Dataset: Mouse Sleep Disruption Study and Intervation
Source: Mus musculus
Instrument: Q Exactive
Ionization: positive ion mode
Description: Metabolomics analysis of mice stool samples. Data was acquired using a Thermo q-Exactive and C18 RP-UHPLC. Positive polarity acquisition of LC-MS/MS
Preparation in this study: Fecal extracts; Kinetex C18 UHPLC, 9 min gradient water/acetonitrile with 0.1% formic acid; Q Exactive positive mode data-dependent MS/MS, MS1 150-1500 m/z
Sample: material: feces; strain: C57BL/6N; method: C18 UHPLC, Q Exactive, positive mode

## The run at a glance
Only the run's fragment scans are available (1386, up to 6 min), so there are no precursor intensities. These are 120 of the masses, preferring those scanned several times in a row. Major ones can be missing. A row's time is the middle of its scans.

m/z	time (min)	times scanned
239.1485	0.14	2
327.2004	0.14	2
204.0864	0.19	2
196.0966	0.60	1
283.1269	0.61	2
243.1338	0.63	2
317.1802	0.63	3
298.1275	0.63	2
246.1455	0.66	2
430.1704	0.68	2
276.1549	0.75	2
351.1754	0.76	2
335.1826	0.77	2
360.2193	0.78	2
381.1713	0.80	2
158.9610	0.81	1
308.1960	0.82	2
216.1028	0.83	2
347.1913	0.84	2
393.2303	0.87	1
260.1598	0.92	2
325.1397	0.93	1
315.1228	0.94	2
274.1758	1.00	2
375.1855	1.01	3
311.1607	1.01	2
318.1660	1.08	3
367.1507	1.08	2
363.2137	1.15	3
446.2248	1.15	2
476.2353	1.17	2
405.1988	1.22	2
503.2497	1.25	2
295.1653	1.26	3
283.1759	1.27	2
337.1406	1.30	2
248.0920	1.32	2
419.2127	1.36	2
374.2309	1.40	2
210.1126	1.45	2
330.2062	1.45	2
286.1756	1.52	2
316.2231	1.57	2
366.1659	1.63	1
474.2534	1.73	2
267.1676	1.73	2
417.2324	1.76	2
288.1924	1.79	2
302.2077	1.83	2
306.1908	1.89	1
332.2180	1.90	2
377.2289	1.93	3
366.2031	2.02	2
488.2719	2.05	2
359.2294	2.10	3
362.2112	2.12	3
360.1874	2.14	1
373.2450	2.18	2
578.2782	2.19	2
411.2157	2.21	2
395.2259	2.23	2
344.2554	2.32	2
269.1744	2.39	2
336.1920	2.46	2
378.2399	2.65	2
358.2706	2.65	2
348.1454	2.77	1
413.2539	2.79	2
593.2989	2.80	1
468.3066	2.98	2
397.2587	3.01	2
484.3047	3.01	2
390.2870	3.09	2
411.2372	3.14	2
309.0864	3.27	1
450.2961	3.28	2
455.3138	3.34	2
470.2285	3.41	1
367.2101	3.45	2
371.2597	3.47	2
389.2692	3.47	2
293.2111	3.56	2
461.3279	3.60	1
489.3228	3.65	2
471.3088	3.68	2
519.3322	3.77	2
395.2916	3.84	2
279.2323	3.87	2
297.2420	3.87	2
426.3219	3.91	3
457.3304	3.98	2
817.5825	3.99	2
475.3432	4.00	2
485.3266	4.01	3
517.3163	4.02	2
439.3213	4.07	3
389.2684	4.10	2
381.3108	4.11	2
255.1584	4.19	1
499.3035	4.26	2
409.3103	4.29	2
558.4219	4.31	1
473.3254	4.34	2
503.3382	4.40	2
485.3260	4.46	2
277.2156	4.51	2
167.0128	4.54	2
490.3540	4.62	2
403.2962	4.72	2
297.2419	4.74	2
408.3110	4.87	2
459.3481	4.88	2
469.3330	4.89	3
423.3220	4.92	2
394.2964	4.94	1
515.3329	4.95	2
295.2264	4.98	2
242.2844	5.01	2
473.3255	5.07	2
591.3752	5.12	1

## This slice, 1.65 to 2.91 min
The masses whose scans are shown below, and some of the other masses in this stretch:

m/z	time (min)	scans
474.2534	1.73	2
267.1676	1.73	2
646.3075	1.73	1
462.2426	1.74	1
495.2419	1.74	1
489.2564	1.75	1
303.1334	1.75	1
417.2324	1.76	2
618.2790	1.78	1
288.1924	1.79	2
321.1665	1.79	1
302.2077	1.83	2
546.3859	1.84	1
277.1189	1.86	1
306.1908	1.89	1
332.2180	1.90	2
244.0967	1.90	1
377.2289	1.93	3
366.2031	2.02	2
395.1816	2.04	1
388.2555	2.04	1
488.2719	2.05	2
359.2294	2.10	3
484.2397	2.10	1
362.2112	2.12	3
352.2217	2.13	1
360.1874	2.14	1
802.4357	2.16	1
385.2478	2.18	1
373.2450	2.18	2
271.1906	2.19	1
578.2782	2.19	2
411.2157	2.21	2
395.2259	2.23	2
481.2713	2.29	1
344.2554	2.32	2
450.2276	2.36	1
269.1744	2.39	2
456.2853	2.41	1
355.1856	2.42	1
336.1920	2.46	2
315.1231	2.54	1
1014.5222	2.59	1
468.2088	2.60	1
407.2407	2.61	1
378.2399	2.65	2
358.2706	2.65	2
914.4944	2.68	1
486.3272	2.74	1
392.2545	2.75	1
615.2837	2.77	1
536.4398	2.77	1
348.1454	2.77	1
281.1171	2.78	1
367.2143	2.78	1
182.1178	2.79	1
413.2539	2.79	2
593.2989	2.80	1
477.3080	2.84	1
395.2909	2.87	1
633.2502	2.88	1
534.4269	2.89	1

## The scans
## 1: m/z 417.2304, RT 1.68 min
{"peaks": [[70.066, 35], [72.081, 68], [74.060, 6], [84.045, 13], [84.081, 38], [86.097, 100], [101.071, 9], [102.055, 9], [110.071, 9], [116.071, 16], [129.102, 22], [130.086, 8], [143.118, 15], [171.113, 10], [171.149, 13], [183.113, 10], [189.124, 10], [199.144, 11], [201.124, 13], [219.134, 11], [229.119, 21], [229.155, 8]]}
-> Fragments with one fitting formula: 116.071 C5H10NO2+, 102.055 C4H8NO2+, 101.071 C4H9N2O+, 86.097 C5H12N+, 84.081 C5H10N+, 84.045 C4H6NO+, 74.060 C3H8NO+, 72.081 C4H10N+, 70.066 C4H8N+. Often a marker: 86.097 (leucine or isoleucine immonium), 84.081 (lysine or pipecolate immonium), 70.066 (proline immonium); isomers are possible.

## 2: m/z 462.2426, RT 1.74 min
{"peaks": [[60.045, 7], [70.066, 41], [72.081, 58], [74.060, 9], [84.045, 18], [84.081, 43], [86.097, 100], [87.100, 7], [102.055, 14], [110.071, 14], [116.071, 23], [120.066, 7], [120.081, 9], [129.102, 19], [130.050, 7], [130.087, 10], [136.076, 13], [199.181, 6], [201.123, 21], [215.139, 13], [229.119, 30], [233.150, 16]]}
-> Formula candidates: C24H36N3O4S+ 0.15. Fragments with one fitting formula: 130.050 C5H8NO3+, 116.071 C5H10NO2+, 102.055 C4H8NO2+, 86.097 C5H12N+, 84.081 C5H10N+, 84.045 C4H6NO+, 74.060 C3H8NO+, 72.081 C4H10N+, 70.066 C4H8N+, 60.045 C2H6NO+. Often a marker: 86.097 (leucine or isoleucine immonium), 84.081 (lysine or pipecolate immonium), 84.045 (glutamate or glutamine fragment); isomers are possible.

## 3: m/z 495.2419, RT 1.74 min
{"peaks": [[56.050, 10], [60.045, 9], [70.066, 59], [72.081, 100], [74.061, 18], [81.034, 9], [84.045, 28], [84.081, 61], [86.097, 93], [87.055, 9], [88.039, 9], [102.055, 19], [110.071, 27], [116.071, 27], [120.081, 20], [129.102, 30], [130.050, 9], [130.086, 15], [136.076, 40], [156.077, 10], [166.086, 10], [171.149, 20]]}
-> Best ion formula, uncertain: C23H35N4O8+.
Peak assignments:
171.149 C9H19N2O+
166.086 C9H12NO2+
156.077 C6H10N3O2+
136.076 C8H10NO+
130.050 C5H8NO3+
116.071 C5H10NO2+
110.071 C5H8N3+
102.055 C4H8NO2+
88.039 C3H6NO2+
87.055 C3H7N2O+
86.097 C5H12N+
84.081 C5H10N+
84.045 C4H6NO+
81.034 C5H5O+
74.061 C3H8NO+
72.081 C4H10N+
70.066 C4H8N+
60.045 C2H6NO+
56.050 C3H6N+

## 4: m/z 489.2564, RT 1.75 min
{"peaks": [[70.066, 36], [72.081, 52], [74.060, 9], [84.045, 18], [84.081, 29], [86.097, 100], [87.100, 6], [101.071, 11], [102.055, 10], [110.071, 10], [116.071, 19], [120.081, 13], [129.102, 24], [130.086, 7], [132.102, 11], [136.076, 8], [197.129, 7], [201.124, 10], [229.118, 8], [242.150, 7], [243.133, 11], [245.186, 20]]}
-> Likely formula C21H36N4O9 ([M+H]+, ion C21H37N4O9+).
Peak assignments:
245.186 C12H25N2O3+
243.133 C11H19N2O4+
242.150 C11H20N3O3+
229.118 C10H17N2O4+
201.124 C9H17N2O3+
197.129 C10H17N2O2+
136.076 C8H10NO+
132.102 C6H14NO2+
116.071 C5H10NO2+
110.071 C5H8N3+
102.055 C4H8NO2+
101.071 C4H9N2O+
86.097 C5H12N+
84.081 C5H10N+
84.045 C4H6NO+
74.060 C3H8NO+
72.081 C4H10N+
70.066 C4H8N+

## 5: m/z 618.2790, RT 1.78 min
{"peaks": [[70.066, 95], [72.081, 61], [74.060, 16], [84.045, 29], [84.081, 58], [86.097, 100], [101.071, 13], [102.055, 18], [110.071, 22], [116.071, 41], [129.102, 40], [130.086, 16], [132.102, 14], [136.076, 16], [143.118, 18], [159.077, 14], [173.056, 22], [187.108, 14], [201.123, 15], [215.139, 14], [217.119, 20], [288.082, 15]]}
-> Fragments with one fitting formula: 159.077 C6H11N2O3+, 116.071 C5H10NO2+, 102.055 C4H8NO2+, 101.071 C4H9N2O+, 86.097 C5H12N+, 84.081 C5H10N+, 84.045 C4H6NO+, 74.060 C3H8NO+, 72.081 C4H10N+, 70.066 C4H8N+. Often a marker: 86.097 (leucine or isoleucine immonium), 84.081 (lysine or pipecolate immonium), 84.045 (glutamate or glutamine fragment); isomers are possible.

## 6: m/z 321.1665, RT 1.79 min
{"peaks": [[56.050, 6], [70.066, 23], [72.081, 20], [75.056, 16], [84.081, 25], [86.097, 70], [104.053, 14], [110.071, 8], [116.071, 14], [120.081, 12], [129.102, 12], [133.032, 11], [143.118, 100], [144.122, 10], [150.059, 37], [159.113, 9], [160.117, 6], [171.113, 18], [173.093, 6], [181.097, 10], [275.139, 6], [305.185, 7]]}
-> Likely formula C13H25N3O4S ([M+H]+, ion C13H26N3O4S+). What was isolated is the M+1 isotope of that ion.

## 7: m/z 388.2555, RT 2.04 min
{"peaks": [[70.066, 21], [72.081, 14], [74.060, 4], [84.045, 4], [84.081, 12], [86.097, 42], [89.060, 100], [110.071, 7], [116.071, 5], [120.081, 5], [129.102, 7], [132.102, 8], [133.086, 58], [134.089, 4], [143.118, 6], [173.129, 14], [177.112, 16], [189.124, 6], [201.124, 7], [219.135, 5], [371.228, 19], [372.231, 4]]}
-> Composition C16H38NO9+; not identified further.
Peak assignments:
371.228 C16H35O9+ loss of NH3
177.112 C8H17O4+
133.086 C6H13O3+
89.060 C4H9O2+

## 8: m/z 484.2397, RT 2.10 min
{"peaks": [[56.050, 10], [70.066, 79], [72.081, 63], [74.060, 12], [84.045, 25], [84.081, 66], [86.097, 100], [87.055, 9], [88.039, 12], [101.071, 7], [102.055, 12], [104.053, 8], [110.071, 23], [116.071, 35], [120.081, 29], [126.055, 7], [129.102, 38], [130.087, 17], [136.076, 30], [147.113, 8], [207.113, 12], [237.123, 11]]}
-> Best ion formula, uncertain: C19H35N5NaO8+. Another ion of the same compound would help confirm this.
Peak assignments:
237.123 C12H17N2O3+
207.113 C11H15N2O2+
147.113 C6H15N2O2+
136.076 C8H10NO+
126.055 C6H8NO2+
116.071 C5H10NO2+
110.071 C5H8N3+
102.055 C4H8NO2+
101.071 C4H9N2O+
88.039 C3H6NO2+
87.055 C3H7N2O+
86.097 C5H12N+
84.081 C5H10N+
84.045 C4H6NO+
74.060 C3H8NO+
72.081 C4H10N+
70.066 C4H8N+
56.050 C3H6N+

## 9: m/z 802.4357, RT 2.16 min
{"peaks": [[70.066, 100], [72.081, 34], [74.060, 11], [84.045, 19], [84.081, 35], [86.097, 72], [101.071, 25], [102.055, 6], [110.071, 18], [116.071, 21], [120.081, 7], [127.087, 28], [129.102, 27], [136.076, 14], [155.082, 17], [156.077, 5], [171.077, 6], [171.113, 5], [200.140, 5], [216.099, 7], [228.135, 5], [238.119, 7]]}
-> Fragments with one fitting formula: 171.077 C7H11N2O3+, 116.071 C5H10NO2+, 102.055 C4H8NO2+, 101.071 C4H9N2O+, 86.097 C5H12N+, 84.081 C5H10N+, 84.045 C4H6NO+, 74.060 C3H8NO+, 72.081 C4H10N+, 70.066 C4H8N+. Often a marker: 86.097 (leucine or isoleucine immonium), 84.081 (lysine or pipecolate immonium), 84.045 (glutamate or glutamine fragment); isomers are possible.

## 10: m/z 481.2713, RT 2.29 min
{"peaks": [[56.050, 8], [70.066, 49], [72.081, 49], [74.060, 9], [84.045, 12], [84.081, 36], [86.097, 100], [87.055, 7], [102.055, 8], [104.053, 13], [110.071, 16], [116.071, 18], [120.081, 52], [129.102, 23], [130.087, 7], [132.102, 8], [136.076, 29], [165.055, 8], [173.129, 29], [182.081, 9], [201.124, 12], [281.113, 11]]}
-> Formula candidates: C25H41N2O5S+ 0.11. Fragments with one fitting formula: 116.071 C5H10NO2+, 102.055 C4H8NO2+, 87.055 C3H7N2O+, 86.097 C5H12N+, 84.081 C5H10N+, 84.045 C4H6NO+, 74.060 C3H8NO+, 72.081 C4H10N+, 70.066 C4H8N+, 56.050 C3H6N+. Often a marker: 86.097 (leucine or isoleucine immonium), 84.081 (lysine or pipecolate immonium), 70.066 (proline immonium); isomers are possible.

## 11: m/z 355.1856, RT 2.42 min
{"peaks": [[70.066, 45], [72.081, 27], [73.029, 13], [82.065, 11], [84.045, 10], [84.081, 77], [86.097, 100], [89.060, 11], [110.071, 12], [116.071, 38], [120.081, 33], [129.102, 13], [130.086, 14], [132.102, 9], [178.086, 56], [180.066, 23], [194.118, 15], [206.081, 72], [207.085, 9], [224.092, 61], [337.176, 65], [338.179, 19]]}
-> Likely formula C17H26N2O6 ([M+H]+, ion C17H27N2O6+).
Peak assignments:
337.176 C17H25N2O5+ loss of H2O
224.092 C11H14NO4+
206.081 C11H12NO3+
194.118 C11H16NO2+
180.066 C9H10NO3+
178.086 C10H12NO2+
132.102 C6H14NO2+
116.071 C5H10NO2+
89.060 C4H9O2+
86.097 C5H12N+
84.081 C5H10N+
84.045 C4H6NO+
82.065 C5H8N+
73.029 C3H5O2+
72.081 C4H10N+
70.066 C4H8N+

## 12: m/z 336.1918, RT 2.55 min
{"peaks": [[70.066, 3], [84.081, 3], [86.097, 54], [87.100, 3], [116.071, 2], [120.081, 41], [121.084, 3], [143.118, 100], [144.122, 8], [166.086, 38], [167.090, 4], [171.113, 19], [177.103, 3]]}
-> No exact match. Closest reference: H-Leu-Phe-OH, CC(C)CC(N)C(=O)NC(Cc1ccccc1)C(=O)O ([M+H]+ 279.1703), shifted by +57.0215 (+C2H3NO). Ion C17H26N3O4+, neutral C17H25N3O4. The formula is firmer than the structure.
Peak assignments:
177.103 C10H13N2O+
166.086 C9H12NO2+
143.118 C7H15N2O+
116.071 C5H10NO2+
86.097 C5H12N+
84.081 C5H10N+
70.066 C4H8N+

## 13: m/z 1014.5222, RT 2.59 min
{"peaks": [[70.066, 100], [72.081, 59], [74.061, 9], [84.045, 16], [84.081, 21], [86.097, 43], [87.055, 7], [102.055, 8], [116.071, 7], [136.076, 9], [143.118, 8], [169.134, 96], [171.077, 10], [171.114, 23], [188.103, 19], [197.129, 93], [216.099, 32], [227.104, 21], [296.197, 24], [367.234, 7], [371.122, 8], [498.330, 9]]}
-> Best ion formula, uncertain: C52H72N9O12+. Another ion of the same compound would help confirm this.
Peak assignments:
296.197 C15H26N3O3+
197.129 C10H17N2O2+
188.103 C7H14N3O3+
171.114 C8H15N2O2+
171.077 C7H11N2O3+
169.134 C9H17N2O+
143.118 C7H15N2O+
136.076 C8H10NO+
116.071 C5H10NO2+
102.055 C4H8NO2+
87.055 C3H7N2O+
86.097 C5H12N+
84.081 C5H10N+
84.045 C4H6NO+
74.061 C3H8NO+
72.081 C4H10N+
70.066 C4H8N+

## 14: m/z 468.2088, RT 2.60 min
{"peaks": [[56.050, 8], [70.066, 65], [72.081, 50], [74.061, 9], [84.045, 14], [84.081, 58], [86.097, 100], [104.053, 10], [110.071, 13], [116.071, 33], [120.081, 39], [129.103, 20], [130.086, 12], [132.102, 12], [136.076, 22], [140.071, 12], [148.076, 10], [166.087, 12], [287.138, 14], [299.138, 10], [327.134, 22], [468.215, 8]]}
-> Composition C23H31N3NaO6+; not identified further. Another ion of the same compound would help confirm this.
Peak assignments:
468.215 precursor
166.087 C9H12NO2+
148.076 C9H10NO+
140.071 C7H10NO2+
136.076 C8H10NO+
132.102 C6H14NO2+
116.071 C5H10NO2+
110.071 C5H8N3+
86.097 C5H12N+
84.081 C5H10N+
84.045 C4H6NO+
74.061 C3H8NO+
72.081 C4H10N+
70.066 C4H8N+
56.050 C3H6N+

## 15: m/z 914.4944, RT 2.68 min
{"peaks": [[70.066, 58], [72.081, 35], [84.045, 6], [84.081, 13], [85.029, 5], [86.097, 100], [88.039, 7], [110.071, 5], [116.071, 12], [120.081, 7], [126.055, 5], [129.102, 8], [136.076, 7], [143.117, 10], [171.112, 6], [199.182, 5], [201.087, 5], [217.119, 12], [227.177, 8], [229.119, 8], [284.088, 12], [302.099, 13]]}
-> Fragments with one fitting formula: 136.076 C8H10NO+, 116.071 C5H10NO2+, 110.071 C5H8N3+, 88.039 C3H6NO2+, 86.097 C5H12N+, 84.081 C5H10N+, 84.045 C4H6NO+, 72.081 C4H10N+, 70.066 C4H8N+. Often a marker: 86.097 (leucine or isoleucine immonium), 70.066 (proline immonium); isomers are possible.

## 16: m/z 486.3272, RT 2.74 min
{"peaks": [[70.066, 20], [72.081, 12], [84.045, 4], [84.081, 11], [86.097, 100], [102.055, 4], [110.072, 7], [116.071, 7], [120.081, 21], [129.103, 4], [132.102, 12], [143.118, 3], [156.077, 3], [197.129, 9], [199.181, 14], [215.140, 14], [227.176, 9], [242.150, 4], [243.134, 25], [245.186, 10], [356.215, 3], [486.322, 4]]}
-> Composition C23H44N5O6+; not identified further.
Peak assignments:
245.186 C12H25N2O3+
243.134 C11H19N2O4+
227.176 C12H23N2O2+
215.140 C10H19N2O3+
199.181 C11H23N2O+
197.129 C10H17N2O2+
132.102 C6H14NO2+
116.071 C5H10NO2+
110.072 C5H8N3+
86.097 C5H12N+
84.081 C5H10N+
84.045 C4H6NO+
72.081 C4H10N+
70.066 C4H8N+

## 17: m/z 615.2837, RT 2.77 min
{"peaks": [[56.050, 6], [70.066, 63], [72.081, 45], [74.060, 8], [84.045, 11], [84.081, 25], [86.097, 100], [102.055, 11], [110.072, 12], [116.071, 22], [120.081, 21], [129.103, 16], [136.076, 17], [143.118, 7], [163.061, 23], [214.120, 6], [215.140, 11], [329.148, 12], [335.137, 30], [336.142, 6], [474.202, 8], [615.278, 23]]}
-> Fragments with one fitting formula: 143.118 C7H15N2O+, 116.071 C5H10NO2+, 102.055 C4H8NO2+, 86.097 C5H12N+, 84.081 C5H10N+, 84.045 C4H6NO+, 74.060 C3H8NO+, 72.081 C4H10N+, 70.066 C4H8N+, 56.050 C3H6N+. Often a marker: 86.097 (leucine or isoleucine immonium), 84.081 (lysine or pipecolate immonium), 70.066 (proline immonium); isomers are possible.

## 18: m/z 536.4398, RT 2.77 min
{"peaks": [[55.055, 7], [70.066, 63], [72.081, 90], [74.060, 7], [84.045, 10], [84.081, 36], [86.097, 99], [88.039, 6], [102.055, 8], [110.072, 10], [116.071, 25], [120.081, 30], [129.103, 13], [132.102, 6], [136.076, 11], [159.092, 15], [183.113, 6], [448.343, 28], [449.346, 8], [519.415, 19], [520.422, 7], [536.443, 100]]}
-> Likely formula C31H57N3O4 ([M+H]+, ion C31H58N3O4+).
Peak assignments:
536.443 precursor
519.415 C31H55N2O4+ loss of NH3
448.343 C27H46NO4+ loss of C4H12N2
183.113 C9H15N2O2+
159.092 C10H11N2+
136.076 C8H10NO+
132.102 C6H14NO2+
116.071 C5H10NO2+
110.072 C5H8N3+
102.055 C4H8NO2+
88.039 C3H6NO2+
86.097 C5H12N+
84.081 C5H10N+
84.045 C4H6NO+
74.060 C3H8NO+
72.081 C4H10N+
70.066 C4H8N+
55.055 C4H7+

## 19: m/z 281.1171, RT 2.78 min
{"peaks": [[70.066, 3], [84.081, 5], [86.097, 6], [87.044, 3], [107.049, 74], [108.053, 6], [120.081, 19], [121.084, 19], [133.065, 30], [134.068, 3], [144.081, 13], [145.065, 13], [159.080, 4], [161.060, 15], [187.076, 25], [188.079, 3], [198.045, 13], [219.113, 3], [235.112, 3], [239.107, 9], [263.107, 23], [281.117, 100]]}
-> Losses from the precursor: H2O to 263.107, C2H2O to 239.107. Fragments with one fitting formula: 144.081 C10H10N+, 86.097 C5H12N+, 84.081 C5H10N+.

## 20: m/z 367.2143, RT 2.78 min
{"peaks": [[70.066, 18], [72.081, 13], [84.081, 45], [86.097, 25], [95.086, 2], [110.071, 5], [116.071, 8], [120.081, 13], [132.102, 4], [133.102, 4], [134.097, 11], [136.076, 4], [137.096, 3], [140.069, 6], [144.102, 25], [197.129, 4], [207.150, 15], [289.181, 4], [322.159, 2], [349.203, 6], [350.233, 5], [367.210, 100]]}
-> Formula candidates: C21H27N4O2+ 0.35; C20H32ClN2O2+ 0.09. Losses from the precursor: H2O to 349.203. Fragments with one fitting formula: 134.097 C9H12N+, 133.102 C10H13+, 116.071 C5H10NO2+, 86.097 C5H12N+, 84.081 C5H10N+, 72.081 C4H10N+, 70.066 C4H8N+. Often a marker: 86.097 (leucine or isoleucine immonium), 84.081 (lysine or pipecolate immonium), 70.066 (proline immonium); isomers are possible.

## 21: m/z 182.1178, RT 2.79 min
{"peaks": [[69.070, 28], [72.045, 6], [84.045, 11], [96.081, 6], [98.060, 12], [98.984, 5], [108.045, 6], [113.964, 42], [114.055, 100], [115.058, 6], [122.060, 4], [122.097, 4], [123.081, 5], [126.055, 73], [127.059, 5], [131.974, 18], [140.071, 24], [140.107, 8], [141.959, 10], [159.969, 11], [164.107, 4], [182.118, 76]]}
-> Likely formula C10H15NO2 ([M+H]+, ion C10H16NO2+).
Peak assignments:
182.118 precursor
164.107 C10H14NO+ loss of H2O
140.107 C8H14NO+ loss of C2H2O
140.071 C7H10NO2+ loss of C3H6
126.055 C6H8NO2+ loss of C4H8
123.081 C8H11O+ loss of C2H5NO
122.097 C8H12N+ loss of C2H4O2
122.060 C7H8NO+ loss of C3H8O
114.055 C5H8NO2+ loss of C5H8
108.045 C6H6NO+ loss of C4H10O
98.060 C5H8NO+ loss of C5H8O
96.081 C6H10N+ loss of C4H6O2
84.045 C4H6NO+ loss of C6H10O
72.045 C3H6NO+
69.070 C5H9+

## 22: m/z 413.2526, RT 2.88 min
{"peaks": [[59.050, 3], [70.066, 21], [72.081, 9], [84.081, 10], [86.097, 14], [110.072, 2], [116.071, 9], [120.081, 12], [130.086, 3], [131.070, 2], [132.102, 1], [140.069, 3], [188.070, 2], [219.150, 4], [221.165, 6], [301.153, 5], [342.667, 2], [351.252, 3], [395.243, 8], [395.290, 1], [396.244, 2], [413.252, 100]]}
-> Losses from the precursor: H2O to 395.243. Fragments with one fitting formula: 116.071 C5H10NO2+, 86.097 C5H12N+, 84.081 C5H10N+, 72.081 C4H10N+, 70.066 C4H8N+, 59.050 C3H7O+. Often a marker: 86.097 (leucine or isoleucine immonium), 84.081 (lysine or pipecolate immonium), 70.066 (proline immonium); isomers are possible.

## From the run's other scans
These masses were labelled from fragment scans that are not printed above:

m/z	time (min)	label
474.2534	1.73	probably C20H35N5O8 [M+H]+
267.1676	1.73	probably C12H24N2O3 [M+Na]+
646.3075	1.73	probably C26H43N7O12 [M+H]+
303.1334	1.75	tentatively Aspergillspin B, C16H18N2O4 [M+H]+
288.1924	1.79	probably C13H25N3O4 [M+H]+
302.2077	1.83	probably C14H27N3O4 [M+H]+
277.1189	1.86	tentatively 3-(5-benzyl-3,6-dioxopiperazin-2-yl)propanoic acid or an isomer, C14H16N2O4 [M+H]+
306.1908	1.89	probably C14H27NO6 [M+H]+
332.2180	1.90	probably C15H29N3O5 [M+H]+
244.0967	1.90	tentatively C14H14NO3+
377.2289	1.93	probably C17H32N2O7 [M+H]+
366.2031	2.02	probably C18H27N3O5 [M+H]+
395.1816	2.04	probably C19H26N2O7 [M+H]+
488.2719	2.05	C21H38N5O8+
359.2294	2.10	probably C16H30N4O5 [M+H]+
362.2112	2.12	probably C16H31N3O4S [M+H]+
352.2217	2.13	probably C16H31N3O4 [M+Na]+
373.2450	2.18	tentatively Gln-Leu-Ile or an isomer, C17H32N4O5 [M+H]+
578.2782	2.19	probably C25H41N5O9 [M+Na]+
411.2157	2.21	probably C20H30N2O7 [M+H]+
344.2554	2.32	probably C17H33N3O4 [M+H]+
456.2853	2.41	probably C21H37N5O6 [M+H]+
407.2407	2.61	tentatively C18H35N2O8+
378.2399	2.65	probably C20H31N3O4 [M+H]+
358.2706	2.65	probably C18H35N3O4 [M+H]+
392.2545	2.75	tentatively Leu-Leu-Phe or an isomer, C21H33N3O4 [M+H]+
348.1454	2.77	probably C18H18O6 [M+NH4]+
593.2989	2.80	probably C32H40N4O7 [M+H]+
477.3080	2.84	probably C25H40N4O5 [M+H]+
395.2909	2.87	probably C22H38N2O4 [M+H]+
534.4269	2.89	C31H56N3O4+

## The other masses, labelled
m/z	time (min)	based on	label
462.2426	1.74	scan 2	unassigned
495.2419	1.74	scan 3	tentatively C23H35N4O8+
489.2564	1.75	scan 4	probably C21H36N4O9 [M+H]+
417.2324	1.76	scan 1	unassigned
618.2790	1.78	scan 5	unassigned
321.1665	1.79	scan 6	perhaps an isotope peak of C13H26N3O4S+
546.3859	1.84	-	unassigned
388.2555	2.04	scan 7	C16H38NO9+
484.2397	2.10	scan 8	tentatively C19H35N5NaO8+
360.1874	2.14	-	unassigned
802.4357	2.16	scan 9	unassigned
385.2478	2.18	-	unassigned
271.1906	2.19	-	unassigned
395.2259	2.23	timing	probably [M+Na]+ of the molecule that gives 373.2450 (tentatively Gln-Leu-Ile or an isomer)
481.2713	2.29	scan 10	unassigned
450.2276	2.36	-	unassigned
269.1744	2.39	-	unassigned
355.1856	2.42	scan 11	probably C17H26N2O6 [M+H]+
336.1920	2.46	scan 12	probably C17H25N3O4 [M+H]+
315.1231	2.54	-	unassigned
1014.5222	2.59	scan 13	tentatively C52H72N9O12+
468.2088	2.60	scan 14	probably C23H31N3NaO6+
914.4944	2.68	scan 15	unassigned
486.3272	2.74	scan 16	C23H44N5O6+
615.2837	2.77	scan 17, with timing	probably [M+Na]+ of the molecule that gives 593.2989 (C32H40N4O7)
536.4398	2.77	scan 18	probably C31H57N3O4 [M+H]+
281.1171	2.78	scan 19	unassigned
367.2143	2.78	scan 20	unassigned
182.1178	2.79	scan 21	probably C10H15NO2 [M+H]+
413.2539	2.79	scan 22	unassigned
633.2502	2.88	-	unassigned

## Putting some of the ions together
- At 2.18 min, 2 masses probably come from one molecule, tentatively Gln-Leu-Ile or an isomer (C17H32N4O5): 373.2450 [M+H]+ and 395.2259 [M+Na]+.
- At 2.80 min, 2 masses probably come from one molecule, C32H40N4O7: 593.2989 [M+H]+ and 615.2837 [M+Na]+.